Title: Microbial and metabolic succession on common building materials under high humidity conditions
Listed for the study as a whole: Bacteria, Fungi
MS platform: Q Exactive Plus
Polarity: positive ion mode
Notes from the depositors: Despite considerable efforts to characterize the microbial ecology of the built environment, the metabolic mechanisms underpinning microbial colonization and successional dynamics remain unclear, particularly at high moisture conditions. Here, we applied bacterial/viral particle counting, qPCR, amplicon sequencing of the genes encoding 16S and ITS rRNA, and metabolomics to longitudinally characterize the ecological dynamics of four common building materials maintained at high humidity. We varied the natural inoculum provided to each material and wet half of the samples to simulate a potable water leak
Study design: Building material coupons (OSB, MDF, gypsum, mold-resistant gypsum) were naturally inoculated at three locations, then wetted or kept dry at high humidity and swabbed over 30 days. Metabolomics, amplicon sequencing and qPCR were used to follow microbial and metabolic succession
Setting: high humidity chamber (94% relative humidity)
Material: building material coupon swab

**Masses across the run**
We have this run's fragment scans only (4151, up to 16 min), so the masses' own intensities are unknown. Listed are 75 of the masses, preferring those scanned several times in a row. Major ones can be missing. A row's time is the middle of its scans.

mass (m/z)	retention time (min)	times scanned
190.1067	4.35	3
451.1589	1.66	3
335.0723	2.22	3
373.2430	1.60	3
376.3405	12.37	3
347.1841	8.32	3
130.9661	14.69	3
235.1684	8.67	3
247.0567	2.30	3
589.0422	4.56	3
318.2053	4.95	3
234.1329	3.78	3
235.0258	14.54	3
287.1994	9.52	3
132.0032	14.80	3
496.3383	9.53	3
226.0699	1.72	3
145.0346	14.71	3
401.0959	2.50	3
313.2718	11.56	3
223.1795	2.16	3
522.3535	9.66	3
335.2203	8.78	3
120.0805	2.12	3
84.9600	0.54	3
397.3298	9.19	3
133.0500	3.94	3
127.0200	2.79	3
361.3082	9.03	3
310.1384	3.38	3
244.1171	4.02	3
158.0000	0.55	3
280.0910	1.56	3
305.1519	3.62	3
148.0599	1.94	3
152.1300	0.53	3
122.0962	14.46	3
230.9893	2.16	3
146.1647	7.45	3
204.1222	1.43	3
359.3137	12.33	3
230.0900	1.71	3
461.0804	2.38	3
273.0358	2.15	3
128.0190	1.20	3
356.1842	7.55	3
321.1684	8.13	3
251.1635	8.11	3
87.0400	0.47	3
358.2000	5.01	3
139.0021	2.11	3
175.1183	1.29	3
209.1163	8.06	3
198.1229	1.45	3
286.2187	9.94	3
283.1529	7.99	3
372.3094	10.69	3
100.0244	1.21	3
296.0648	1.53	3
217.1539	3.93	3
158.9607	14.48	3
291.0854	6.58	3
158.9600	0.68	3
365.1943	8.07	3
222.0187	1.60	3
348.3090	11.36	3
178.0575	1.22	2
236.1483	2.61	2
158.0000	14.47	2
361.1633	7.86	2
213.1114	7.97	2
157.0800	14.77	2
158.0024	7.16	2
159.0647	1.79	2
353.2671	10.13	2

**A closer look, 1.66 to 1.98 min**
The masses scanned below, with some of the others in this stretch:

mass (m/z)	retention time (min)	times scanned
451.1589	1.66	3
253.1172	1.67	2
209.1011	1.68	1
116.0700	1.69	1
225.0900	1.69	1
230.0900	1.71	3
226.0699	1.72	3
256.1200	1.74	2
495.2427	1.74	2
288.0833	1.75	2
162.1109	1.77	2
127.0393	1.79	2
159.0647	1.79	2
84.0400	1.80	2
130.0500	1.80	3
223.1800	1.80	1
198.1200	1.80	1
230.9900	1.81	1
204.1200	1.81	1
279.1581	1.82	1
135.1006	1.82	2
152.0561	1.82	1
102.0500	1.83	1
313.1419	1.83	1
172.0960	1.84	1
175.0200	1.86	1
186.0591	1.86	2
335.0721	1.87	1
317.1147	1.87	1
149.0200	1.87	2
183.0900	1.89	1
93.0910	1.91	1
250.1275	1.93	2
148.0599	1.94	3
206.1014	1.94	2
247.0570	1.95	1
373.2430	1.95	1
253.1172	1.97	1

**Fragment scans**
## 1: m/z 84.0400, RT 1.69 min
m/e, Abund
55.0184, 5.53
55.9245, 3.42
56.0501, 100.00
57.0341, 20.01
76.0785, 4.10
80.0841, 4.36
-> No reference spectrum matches. Formula: undetermined.

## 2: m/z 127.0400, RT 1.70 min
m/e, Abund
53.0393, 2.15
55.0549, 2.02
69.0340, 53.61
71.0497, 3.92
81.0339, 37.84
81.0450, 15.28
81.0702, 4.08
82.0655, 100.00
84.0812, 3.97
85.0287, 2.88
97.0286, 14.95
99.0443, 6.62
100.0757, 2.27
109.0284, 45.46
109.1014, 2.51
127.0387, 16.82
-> The ion is C6H7O3+.
Annotated peaks:
  127.0387: precursor
  109.0284: C6H5O2+ (H2O lost)
  99.0443: C5H7O2+ (CO lost)
  97.0286: C5H5O2+ (CH2O lost)
  81.0339: C5H5O+ (CH2O2 lost)
  69.0340: C4H5O+ (C2H2O2 lost)

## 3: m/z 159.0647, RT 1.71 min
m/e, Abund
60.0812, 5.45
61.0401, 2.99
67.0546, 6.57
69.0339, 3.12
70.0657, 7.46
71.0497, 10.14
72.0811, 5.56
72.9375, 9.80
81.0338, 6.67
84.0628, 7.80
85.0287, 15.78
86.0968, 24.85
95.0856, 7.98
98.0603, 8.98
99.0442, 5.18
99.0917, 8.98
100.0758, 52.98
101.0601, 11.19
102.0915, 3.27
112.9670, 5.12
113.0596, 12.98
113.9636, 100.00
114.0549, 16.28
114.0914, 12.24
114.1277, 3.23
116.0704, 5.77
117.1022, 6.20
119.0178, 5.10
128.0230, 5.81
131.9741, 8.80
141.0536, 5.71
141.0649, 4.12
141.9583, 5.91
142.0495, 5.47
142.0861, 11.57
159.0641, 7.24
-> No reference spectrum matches. Formula: undetermined. Neutral losses: CH2O2 to 113.0596. By mass alone: 114.0549 C5H8NO2+, 113.0596 C6H9O2+, 101.0601 C5H9O2+, 99.0442 C5H7O2+, 98.0603 C5H8NO+, 85.0287 C4H5O2+, 81.0338 C5H5O+, 71.0497 C4H7O+, 67.0546 C5H7+.

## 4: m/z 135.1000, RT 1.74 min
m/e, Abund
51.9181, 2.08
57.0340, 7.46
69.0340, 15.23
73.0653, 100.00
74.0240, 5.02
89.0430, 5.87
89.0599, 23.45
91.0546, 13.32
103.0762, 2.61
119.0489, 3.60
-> Ion C6H15O3+, likely [M+H]+ of C6H14O3; structure open. Class: Organooxygen compounds.
Annotated peaks:
  89.0599: C4H9O2+ (C2H6O lost)
  73.0653: C4H9O+ (C2H6O2 lost)
  69.0340: C4H5O+
  57.0340: C3H5O+
Ranked candidates for C6H14O3 [M+H]+:
  2-(2-Ethoxyethoxy)ethanol, CCOCCOCCO, p=0.33
  other, p=0.67

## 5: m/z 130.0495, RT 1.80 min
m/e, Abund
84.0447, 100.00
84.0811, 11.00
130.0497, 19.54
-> The ion is C5H8NO3+. May be an in-source fragment.
Annotated peaks:
  130.0497: precursor
  84.0447: C4H6NO+ (CH2O2 lost)

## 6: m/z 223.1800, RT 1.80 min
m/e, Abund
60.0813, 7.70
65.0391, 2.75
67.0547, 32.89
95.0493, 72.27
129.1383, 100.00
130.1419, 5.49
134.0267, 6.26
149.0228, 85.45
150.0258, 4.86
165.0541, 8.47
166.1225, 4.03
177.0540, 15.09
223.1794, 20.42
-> Ion C13H23N2O+, likely [M+H]+ of C13H22N2O; structure open.
Annotated peaks:
  223.1794: precursor
  166.1225: C10H16NO+ (C3H7N lost)
  129.1383: C7H17N2+ (C6H6O lost)
  95.0493: C6H7O+ (C7H16N2 lost)
  67.0547: C5H7+ (C8H16N2O lost)
  60.0813: C3H10N+ (C10H13NO lost)
Ranked candidates for C13H22N2O [M+H]+:
  Nigragillin, CC=CC=CC(=O)N1CC(C)N(C)CC1C, p=0.28
  1-(2,4,6-trimethylpiperazin-1-yl)hexa-2,4-dien-1-one, CC=CC=CC(=O)N1C(C)CN(C)CC1C, p=0.10
  other, p=0.62

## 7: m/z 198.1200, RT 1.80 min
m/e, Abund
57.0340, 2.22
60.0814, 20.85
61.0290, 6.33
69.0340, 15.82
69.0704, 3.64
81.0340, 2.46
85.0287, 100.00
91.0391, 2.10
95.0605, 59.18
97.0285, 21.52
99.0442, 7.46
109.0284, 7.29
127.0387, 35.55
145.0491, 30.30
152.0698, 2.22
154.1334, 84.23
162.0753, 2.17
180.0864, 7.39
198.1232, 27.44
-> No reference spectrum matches. Formula: undetermined. By mass alone: 61.0290 C2H5O2+, 60.0814 C3H10N+.

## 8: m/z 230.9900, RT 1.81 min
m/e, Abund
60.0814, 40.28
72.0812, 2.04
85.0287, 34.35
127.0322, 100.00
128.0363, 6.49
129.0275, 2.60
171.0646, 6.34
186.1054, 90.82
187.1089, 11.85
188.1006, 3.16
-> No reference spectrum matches. Formula: undetermined.

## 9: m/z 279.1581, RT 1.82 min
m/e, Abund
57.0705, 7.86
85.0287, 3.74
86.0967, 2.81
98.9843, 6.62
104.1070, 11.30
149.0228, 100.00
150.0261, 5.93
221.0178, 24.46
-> Ion C16H23O4+, likely [M+H]+ of C16H22O4; structure open. A better scan would help confirm this.
Annotated peaks:
  149.0228: C8H5O3+ (C8H18O lost)
  57.0705: C4H9+

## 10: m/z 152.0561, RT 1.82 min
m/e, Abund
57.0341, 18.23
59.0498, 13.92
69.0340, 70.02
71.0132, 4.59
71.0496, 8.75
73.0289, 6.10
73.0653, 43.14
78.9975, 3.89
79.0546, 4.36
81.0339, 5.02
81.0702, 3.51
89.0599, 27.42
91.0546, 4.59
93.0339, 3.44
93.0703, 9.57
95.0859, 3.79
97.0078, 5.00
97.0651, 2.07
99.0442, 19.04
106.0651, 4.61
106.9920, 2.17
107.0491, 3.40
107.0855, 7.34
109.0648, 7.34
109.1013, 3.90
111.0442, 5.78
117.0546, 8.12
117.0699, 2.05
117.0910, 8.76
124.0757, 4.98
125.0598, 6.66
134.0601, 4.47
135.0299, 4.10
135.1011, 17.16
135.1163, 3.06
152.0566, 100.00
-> Tentative composition C5H6N5O+.

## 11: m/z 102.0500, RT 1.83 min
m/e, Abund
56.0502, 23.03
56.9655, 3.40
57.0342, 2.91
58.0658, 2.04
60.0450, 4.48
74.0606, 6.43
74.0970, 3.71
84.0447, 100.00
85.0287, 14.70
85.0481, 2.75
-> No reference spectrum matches. Formula: undetermined.

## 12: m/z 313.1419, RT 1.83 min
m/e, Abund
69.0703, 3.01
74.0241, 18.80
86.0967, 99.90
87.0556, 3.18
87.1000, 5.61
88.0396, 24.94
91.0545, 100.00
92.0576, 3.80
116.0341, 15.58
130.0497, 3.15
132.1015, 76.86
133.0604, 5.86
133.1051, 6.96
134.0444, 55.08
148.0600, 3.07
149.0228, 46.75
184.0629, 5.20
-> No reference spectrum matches. Formula: undetermined. By mass alone: 91.0545 C7H7+, 88.0396 C3H6NO2+, 86.0967 C5H12N+, 74.0241 C2H4NO2+.

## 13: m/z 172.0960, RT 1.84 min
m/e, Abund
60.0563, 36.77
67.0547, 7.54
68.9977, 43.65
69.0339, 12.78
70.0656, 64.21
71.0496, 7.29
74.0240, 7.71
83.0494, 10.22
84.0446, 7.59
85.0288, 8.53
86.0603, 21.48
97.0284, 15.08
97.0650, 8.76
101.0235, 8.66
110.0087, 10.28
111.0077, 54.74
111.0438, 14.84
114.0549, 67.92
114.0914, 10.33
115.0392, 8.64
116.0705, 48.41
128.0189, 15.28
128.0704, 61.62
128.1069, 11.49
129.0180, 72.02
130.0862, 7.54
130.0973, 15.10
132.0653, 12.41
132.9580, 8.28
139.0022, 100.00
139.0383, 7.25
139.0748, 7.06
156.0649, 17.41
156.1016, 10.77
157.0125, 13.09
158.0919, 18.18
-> Ion C8H14NO3+, likely [M+H]+ of C8H13NO3; structure open.
Annotated peaks:
  156.0649: C7H10NO3+ (CH4 lost)
  132.0653: C5H10NO3+ (C3H4 lost)
  130.0862: C6H12NO2+ (C2H2O lost)
  128.1069: C7H14NO+ (CO2 lost)
  128.0704: C6H10NO2+ (C2H4O lost)
  116.0705: C5H10NO2+ (C3H4O lost)
  115.0392: C5H7O3+ (C3H7N lost)
  114.0914: C6H12NO+ (C2H2O2 lost)
  114.0549: C5H8NO2+ (C3H6O lost)
  111.0438: C6H7O2+ (C2H7NO lost)
  101.0235: C4H5O3+ (C4H9N lost)
  97.0650: C6H9O+ (C2H5NO2 lost)
  97.0284: C5H5O2+ (C3H9NO lost)
  86.0603: C4H8NO+ (C4H6O2 lost)
  85.0288: C4H5O2+ (C4H9NO lost)
  84.0446: C4H6NO+ (C4H8O2 lost)
  83.0494: C5H7O+ (C3H7NO2 lost)
  74.0240: C2H4NO2+ (C6H10O lost)
  71.0496: C4H7O+ (C4H7NO2 lost)
  70.0656: C4H8N+ (C4H6O3 lost)
  69.0339: C4H5O+ (C4H9NO2 lost)
  68.9977: C3HO2+ (C5H13NO lost)
  67.0547: C5H7+ (C3H7NO3 lost)

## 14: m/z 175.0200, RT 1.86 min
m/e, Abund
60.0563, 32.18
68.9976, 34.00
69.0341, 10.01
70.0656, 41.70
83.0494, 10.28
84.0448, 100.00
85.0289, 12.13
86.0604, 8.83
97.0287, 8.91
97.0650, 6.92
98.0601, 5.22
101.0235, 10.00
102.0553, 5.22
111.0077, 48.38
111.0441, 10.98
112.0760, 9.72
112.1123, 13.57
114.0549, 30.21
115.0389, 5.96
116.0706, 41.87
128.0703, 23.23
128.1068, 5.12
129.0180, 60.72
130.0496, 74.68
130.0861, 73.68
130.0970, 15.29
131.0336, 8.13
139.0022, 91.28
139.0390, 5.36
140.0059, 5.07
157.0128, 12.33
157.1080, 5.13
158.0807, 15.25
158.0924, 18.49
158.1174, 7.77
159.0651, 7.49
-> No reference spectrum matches. Formula: undetermined.

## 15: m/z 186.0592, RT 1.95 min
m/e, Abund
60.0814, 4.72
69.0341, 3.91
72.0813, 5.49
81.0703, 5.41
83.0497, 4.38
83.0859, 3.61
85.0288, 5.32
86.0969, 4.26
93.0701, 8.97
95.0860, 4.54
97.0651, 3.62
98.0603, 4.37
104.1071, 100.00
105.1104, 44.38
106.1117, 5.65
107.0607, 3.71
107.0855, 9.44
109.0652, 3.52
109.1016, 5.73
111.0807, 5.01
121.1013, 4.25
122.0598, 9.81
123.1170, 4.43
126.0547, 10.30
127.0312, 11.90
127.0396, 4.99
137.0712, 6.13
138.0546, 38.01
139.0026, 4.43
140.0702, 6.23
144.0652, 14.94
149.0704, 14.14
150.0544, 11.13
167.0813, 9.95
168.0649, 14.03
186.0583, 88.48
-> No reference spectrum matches. Formula: undetermined. By mass alone: 122.0598 C7H8NO+, 111.0807 C7H11O+, 107.0855 C8H11+, 93.0701 C7H9+, 85.0288 C4H5O2+, 81.0703 C6H9+, 72.0813 C4H10N+.

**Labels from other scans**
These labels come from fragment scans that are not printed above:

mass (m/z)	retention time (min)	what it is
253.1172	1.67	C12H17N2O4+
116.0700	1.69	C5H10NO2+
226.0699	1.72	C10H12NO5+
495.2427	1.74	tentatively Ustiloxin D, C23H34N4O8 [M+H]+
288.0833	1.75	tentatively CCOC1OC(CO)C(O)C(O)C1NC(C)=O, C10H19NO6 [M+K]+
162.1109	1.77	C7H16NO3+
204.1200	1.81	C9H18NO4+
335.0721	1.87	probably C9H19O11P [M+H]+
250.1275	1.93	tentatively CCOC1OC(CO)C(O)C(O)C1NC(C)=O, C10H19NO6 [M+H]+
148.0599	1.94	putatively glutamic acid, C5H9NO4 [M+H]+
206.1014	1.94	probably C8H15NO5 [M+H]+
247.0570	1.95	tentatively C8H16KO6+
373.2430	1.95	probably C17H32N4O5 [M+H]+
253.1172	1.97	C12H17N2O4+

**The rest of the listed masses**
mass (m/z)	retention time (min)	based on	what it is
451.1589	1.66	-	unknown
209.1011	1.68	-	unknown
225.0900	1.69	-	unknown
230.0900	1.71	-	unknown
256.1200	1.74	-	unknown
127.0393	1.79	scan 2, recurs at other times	C6H7O3+ (perhaps background, or a peak's tail)
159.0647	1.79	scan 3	unknown
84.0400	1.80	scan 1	unknown
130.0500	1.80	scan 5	C5H8NO3+
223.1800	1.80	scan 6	probably C13H22N2O [M+H]+
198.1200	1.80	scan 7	unknown
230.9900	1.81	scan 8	unknown
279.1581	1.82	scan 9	probably C16H22O4 [M+H]+
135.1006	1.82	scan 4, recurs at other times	probably C6H14O3 [M+H]+ (perhaps background, or a peak's tail)
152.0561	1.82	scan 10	tentatively C5H6N5O+
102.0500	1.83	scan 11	unknown
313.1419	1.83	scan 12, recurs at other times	unknown (perhaps background, or a peak's tail)
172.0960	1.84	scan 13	probably C8H13NO3 [M+H]+
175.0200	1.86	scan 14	unknown
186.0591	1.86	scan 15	unknown
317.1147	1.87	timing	probably [M+K]+ of the molecule that gives 279.1581 (C16H22O4)
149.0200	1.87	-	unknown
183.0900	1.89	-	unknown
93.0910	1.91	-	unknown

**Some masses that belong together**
- At 1.82 min, 2 masses probably come from one molecule, C16H22O4: 279.1581 [M+H]+ and 317.1147 [M+K]+.